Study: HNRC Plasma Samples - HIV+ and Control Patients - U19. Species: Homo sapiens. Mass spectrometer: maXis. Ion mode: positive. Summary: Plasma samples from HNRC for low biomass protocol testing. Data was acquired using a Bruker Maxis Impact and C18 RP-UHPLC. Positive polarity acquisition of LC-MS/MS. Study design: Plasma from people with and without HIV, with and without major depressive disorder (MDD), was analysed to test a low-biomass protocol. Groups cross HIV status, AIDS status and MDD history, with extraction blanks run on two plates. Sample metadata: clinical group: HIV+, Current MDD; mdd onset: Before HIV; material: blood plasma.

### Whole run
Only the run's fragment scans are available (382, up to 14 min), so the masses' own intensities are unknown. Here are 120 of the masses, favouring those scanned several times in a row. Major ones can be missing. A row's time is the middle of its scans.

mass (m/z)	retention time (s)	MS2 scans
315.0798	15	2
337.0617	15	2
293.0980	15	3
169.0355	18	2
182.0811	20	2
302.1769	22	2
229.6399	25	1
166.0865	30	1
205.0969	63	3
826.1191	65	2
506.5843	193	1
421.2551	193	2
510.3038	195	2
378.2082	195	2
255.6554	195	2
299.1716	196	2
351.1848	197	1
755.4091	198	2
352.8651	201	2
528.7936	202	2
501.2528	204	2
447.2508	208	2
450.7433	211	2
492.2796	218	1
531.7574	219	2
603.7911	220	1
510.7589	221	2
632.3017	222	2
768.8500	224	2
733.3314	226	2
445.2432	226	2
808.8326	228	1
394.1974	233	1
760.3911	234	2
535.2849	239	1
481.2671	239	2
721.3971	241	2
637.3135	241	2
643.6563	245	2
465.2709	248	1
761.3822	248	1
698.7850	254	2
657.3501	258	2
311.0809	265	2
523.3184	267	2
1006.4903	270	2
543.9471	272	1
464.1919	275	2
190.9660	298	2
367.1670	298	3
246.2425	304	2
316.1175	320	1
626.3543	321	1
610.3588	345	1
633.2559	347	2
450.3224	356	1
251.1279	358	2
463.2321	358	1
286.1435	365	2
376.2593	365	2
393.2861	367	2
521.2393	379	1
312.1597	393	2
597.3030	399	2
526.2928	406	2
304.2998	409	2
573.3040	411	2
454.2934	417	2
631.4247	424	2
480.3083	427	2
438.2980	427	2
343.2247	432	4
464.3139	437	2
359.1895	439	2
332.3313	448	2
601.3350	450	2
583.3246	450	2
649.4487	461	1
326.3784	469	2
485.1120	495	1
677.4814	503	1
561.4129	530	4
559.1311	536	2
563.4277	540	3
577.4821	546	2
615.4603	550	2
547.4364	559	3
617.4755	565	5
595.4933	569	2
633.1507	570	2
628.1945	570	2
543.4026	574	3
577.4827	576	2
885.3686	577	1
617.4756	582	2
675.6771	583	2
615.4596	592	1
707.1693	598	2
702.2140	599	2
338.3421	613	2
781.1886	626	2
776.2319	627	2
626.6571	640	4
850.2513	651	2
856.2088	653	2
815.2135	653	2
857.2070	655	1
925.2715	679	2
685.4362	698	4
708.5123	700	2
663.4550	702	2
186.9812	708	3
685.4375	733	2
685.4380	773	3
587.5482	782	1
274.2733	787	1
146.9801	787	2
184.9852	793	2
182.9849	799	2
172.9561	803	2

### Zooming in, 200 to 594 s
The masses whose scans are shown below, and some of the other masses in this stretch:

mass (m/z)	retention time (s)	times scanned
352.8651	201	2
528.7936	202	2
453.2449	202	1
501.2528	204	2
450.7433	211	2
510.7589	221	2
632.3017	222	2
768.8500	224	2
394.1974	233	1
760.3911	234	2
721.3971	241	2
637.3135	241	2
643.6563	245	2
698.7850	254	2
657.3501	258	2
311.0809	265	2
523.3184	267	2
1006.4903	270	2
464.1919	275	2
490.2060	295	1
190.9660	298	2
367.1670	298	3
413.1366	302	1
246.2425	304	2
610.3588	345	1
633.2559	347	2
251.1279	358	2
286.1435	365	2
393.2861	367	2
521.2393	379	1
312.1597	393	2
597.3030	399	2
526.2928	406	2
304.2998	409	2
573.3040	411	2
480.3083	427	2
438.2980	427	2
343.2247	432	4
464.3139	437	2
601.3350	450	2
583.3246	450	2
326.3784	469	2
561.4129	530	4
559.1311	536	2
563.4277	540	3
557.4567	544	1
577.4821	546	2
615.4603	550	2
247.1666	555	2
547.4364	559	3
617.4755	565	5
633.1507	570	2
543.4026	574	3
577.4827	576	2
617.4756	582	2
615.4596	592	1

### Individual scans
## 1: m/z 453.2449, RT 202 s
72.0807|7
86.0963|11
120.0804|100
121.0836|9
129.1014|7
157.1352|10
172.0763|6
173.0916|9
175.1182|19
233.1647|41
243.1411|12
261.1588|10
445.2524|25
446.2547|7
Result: Low-mass fragments fit 173.0916 C7H13N2O3+, 120.0804 C8H10N+, 86.0963 C5H12N+, 72.0807 C4H10N+.

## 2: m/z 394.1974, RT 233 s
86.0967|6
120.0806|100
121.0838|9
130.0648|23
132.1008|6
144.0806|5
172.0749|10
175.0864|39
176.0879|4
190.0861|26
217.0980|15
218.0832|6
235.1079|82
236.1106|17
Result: Likely formula C19H27N3O6 ([M+H]+, ion C19H28N3O6+).
Peaks:
  235.1079 C12H15N2O3+
  217.0980 C12H13N2O2+
  190.0861 C11H12NO2+
  175.0864 C10H11N2O+
  172.0749 C11H10NO+
  144.0806 C10H10N+
  130.0648 C9H8N+
  120.0806 C8H10N+
  86.0967 C5H12N+

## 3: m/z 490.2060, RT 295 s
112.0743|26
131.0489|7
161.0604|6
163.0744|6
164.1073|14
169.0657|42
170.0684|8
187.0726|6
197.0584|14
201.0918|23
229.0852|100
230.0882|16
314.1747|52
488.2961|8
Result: Likely formula C25H31NO9 ([M+H]+, ion C25H32NO9+).
Peaks:
  314.1747 C19H24NO3+
  229.0852 C14H13O3+
  201.0918 C13H13O2+
  197.0584 C13H9O2+
  164.1073 C10H14NO+
  163.0744 C10H11O2+
  161.0604 C10H9O2+
  131.0489 C9H7O+
Ranked candidates for C25H31NO9 [M+H]+:
  COc1cc(C=CC=CC=CC(=O)N2CCCCC2)ccc1OC1OC(C(=O)O)C(O)C(O)C1O (in silico): 0.15
  something else: 0.85

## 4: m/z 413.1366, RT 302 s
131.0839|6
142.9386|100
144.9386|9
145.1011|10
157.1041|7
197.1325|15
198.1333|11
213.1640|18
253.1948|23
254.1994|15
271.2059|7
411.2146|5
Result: Low-mass fragments fit 145.1011 C11H13+. Formula candidates: C20H26ClO7+, score 0.09.

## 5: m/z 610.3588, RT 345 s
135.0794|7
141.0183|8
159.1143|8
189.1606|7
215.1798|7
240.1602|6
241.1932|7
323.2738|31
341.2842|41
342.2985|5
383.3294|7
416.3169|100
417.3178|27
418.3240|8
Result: Tentatively CC(CCC(=O)NCC(=O)O)C1CCC2C3CCC4CC(OC5OC(C(=O)O)C(O)C(O)C5O)CCC4(C)C3CCC12C or a related isomer (C32H51NO10, [M+H]+).
Peaks:
  416.3169 C26H42NO3+
  383.3294 C27H43O+
  342.2985 C20H40NO3+
  341.2842 C24H37O+
  323.2738 C24H35+
  240.1602 C13H22NO3+
  215.1798 C16H23+
  141.0183 C6H5O4+
  135.0794 C9H11O+

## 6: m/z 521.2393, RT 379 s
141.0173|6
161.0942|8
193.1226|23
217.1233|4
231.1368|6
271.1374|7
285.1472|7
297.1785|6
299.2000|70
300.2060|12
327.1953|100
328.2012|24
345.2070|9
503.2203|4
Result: Tentatively CCCCCc1cc(O)c2c(c1)OC(C)(C)C1CCC(C(=O)OC3OC(C(=O)O)C(O)C(O)C3O)=CC21 or a related isomer (C27H36O10, [M+H]+).
Peaks:
  345.2070 C21H29O4+
  327.1953 C21H27O3+
  299.2000 C20H27O2+
  285.1472 C18H21O3+
  271.1374 C10H23O8+
  231.1368 C15H19O2+
  217.1233 C14H17O2+
  193.1226 C12H17O2+
  141.0173 C6H5O4+

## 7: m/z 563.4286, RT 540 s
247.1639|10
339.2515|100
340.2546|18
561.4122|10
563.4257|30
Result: Likely formula C32H60O6 ([M+Na]+, ion C32H60NaO6+). A better scan would help confirm this.

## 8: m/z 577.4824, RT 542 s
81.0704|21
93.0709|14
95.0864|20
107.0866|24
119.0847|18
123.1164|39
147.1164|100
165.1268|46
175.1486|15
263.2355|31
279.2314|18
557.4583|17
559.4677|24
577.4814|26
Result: Tentative composition C36H65O5+. The call may need more than this one scan.
Peaks:
  577.4814 C36H65O5+ precursor
  279.2314 C18H31O2+
  263.2355 C18H31O+
  175.1486 C13H19+
  165.1268 C11H17O+
  147.1164 C11H15+
  123.1164 C9H15+
  119.0847 C9H11+
  95.0864 C7H11+
  81.0704 C6H9+

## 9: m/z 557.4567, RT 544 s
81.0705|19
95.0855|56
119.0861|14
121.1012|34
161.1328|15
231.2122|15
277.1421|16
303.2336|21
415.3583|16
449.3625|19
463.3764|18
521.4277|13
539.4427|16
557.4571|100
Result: Tentative composition C36H61O4+.
Peaks:
  557.4571 C36H61O4+ precursor
  539.4427 C36H59O3+
  463.3764 C29H51O4+
  449.3625 C28H49O4+
  415.3583 C28H47O2+
  277.1421 C16H21O4+
  161.1328 C12H17+
  121.1012 C9H13+
  119.0861 C9H11+
  95.0855 C7H11+
  81.0705 C6H9+

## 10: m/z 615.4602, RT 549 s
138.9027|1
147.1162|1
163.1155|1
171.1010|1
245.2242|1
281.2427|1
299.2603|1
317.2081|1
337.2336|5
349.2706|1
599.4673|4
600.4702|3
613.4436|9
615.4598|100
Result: Likely formula C36H64O6 ([M+Na]+, ion C36H64NaO6+).

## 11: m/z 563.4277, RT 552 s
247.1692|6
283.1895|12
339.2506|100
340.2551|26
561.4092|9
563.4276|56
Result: Tentative composition C32H60NaO6+.
Peaks:
  563.4276 C32H60NaO6+ precursor
  339.2506 C18H36NaO4+
  283.1895 C16H27O4+
  247.1692 C16H23O2+

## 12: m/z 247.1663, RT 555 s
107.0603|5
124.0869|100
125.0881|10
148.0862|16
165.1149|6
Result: Tentative composition C12H19N6+.
Peaks:
  148.0862 C8H10N3+
  124.0869 C6H10N3+
  107.0603 C6H7N2+

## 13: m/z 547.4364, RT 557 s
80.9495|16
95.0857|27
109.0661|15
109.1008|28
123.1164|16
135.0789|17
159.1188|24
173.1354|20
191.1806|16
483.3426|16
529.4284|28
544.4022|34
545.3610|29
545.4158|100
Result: Tentative composition C34H59O5+.

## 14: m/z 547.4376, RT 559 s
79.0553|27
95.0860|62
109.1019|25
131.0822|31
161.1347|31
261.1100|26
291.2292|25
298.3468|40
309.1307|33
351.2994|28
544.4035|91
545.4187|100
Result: Tentative composition C34H59O5+. A better scan would help confirm this.

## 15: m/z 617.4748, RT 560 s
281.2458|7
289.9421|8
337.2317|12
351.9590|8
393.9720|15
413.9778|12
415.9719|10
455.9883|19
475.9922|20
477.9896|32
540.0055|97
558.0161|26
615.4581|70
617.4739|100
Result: Tentative composition C36H66NaO6+. A better scan would help confirm this. Much of the strong signal is not assigned to this ion.

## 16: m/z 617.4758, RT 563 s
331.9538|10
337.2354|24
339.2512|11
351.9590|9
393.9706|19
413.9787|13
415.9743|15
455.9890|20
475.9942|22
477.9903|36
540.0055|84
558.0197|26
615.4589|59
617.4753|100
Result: Tentative composition C36H66NaO6+. A better scan would help confirm this. Much of the strong signal is not assigned to this ion.

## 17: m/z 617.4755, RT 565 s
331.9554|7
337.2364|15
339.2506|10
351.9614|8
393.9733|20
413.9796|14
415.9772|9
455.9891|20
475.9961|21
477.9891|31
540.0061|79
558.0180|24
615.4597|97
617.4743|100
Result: Tentative composition C36H66NaO6+. A better scan would help confirm this.

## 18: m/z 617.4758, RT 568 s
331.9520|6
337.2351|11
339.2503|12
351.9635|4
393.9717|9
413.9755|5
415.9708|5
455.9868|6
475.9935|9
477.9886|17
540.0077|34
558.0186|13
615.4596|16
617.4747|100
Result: Tentative composition C36H66NaO6+. A better scan would help confirm this.

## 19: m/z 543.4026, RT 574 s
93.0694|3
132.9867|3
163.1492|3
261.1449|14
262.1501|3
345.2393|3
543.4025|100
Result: Tentative composition C32H56NaO5+.
Peaks:
  543.4025 C32H56NaO5+ precursor
  345.2393 C20H34NaO3+
  261.1449 C14H22NaO3+
  93.0694 C7H9+
Ranked candidates for C32H56O5 [M+Na]+:
  CCCCCCCCC=CCCCCCCCC(=O)OC1(C(C)=O)CCC(C)(C)C(=CCC(O)CO)C1 (in silico): 0.11
  something else: 0.89

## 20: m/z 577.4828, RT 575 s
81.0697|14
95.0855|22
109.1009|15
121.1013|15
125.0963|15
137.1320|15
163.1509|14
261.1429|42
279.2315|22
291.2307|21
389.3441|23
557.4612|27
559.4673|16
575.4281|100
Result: Tentative composition C36H65O5+.

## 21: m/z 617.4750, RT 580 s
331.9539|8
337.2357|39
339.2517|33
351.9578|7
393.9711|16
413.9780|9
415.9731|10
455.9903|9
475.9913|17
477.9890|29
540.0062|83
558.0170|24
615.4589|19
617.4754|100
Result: Tentative composition C36H66NaO6+. This ion alone may not settle the call.

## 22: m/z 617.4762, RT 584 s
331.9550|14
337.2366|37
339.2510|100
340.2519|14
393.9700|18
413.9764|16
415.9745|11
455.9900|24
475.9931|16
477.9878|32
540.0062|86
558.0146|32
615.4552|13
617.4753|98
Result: Tentative composition C36H66NaO6+. This ion alone may not settle the call. Much of the strong signal is not assigned to this ion.

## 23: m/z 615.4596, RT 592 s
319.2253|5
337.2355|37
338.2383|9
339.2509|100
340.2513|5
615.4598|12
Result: Tentative composition C36H64NaO6+. The call may need more than this one scan.

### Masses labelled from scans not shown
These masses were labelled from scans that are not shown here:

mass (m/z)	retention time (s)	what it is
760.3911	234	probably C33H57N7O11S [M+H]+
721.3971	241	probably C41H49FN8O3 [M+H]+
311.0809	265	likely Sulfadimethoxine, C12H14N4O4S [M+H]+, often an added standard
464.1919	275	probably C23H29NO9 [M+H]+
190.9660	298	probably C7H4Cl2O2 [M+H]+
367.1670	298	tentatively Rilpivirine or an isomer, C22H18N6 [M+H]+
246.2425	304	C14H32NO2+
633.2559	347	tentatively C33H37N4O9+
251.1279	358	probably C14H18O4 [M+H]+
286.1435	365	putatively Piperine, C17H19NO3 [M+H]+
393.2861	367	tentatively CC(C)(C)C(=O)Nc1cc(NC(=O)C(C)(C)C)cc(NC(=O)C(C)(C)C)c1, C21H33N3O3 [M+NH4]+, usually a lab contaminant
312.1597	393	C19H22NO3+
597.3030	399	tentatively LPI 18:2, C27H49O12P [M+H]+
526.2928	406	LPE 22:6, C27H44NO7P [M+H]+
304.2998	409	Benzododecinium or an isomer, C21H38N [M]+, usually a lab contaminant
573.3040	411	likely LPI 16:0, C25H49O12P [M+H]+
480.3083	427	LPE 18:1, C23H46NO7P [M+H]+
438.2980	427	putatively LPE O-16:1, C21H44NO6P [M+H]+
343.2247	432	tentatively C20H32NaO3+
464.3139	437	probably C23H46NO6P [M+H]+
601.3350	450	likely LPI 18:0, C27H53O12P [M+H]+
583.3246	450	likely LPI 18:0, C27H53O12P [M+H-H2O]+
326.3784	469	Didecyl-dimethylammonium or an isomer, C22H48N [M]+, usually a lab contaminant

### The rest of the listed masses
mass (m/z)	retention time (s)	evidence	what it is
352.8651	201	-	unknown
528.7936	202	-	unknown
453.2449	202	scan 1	unknown
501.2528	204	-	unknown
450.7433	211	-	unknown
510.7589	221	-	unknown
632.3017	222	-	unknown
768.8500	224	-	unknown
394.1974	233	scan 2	probably C19H27N3O6 [M+H]+
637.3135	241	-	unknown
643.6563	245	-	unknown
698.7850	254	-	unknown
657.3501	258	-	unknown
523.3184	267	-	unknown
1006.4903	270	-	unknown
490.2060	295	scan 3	probably C25H31NO9 [M+H]+
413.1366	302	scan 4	unknown
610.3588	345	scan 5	tentatively CC(CCC(=O)NCC(=O)O)C1CCC2C3CCC4CC(OC5OC(C(=O)O)C(O)C(O)C5O)CCC4(C)C3CCC12C or an isomer, C32H51NO10 [M+H]+
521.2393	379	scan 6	tentatively CCCCCc1cc(O)c2c(c1)OC(C)(C)C1CCC(C(=O)OC3OC(C(=O)O)C(O)C(O)C3O)=CC21 or an isomer, C27H36O10 [M+H]+
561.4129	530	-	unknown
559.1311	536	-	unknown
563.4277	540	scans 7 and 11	probably C32H60O6 [M+Na]+
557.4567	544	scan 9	tentatively C36H61O4+
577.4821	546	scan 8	tentatively C36H65O5+
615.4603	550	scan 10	probably C36H64O6 [M+Na]+
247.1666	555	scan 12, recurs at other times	tentatively C12H19N6+ (perhaps background, or a peak's tail)
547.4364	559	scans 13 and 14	tentatively C34H59O5+
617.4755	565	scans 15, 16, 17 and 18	tentatively C36H66NaO6+ (the spectrum may be mixed)
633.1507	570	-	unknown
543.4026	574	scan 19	tentatively C32H56NaO5+
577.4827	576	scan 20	tentatively C36H65O5+
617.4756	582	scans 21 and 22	tentatively C36H66NaO6+
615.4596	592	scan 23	tentatively C36H64NaO6+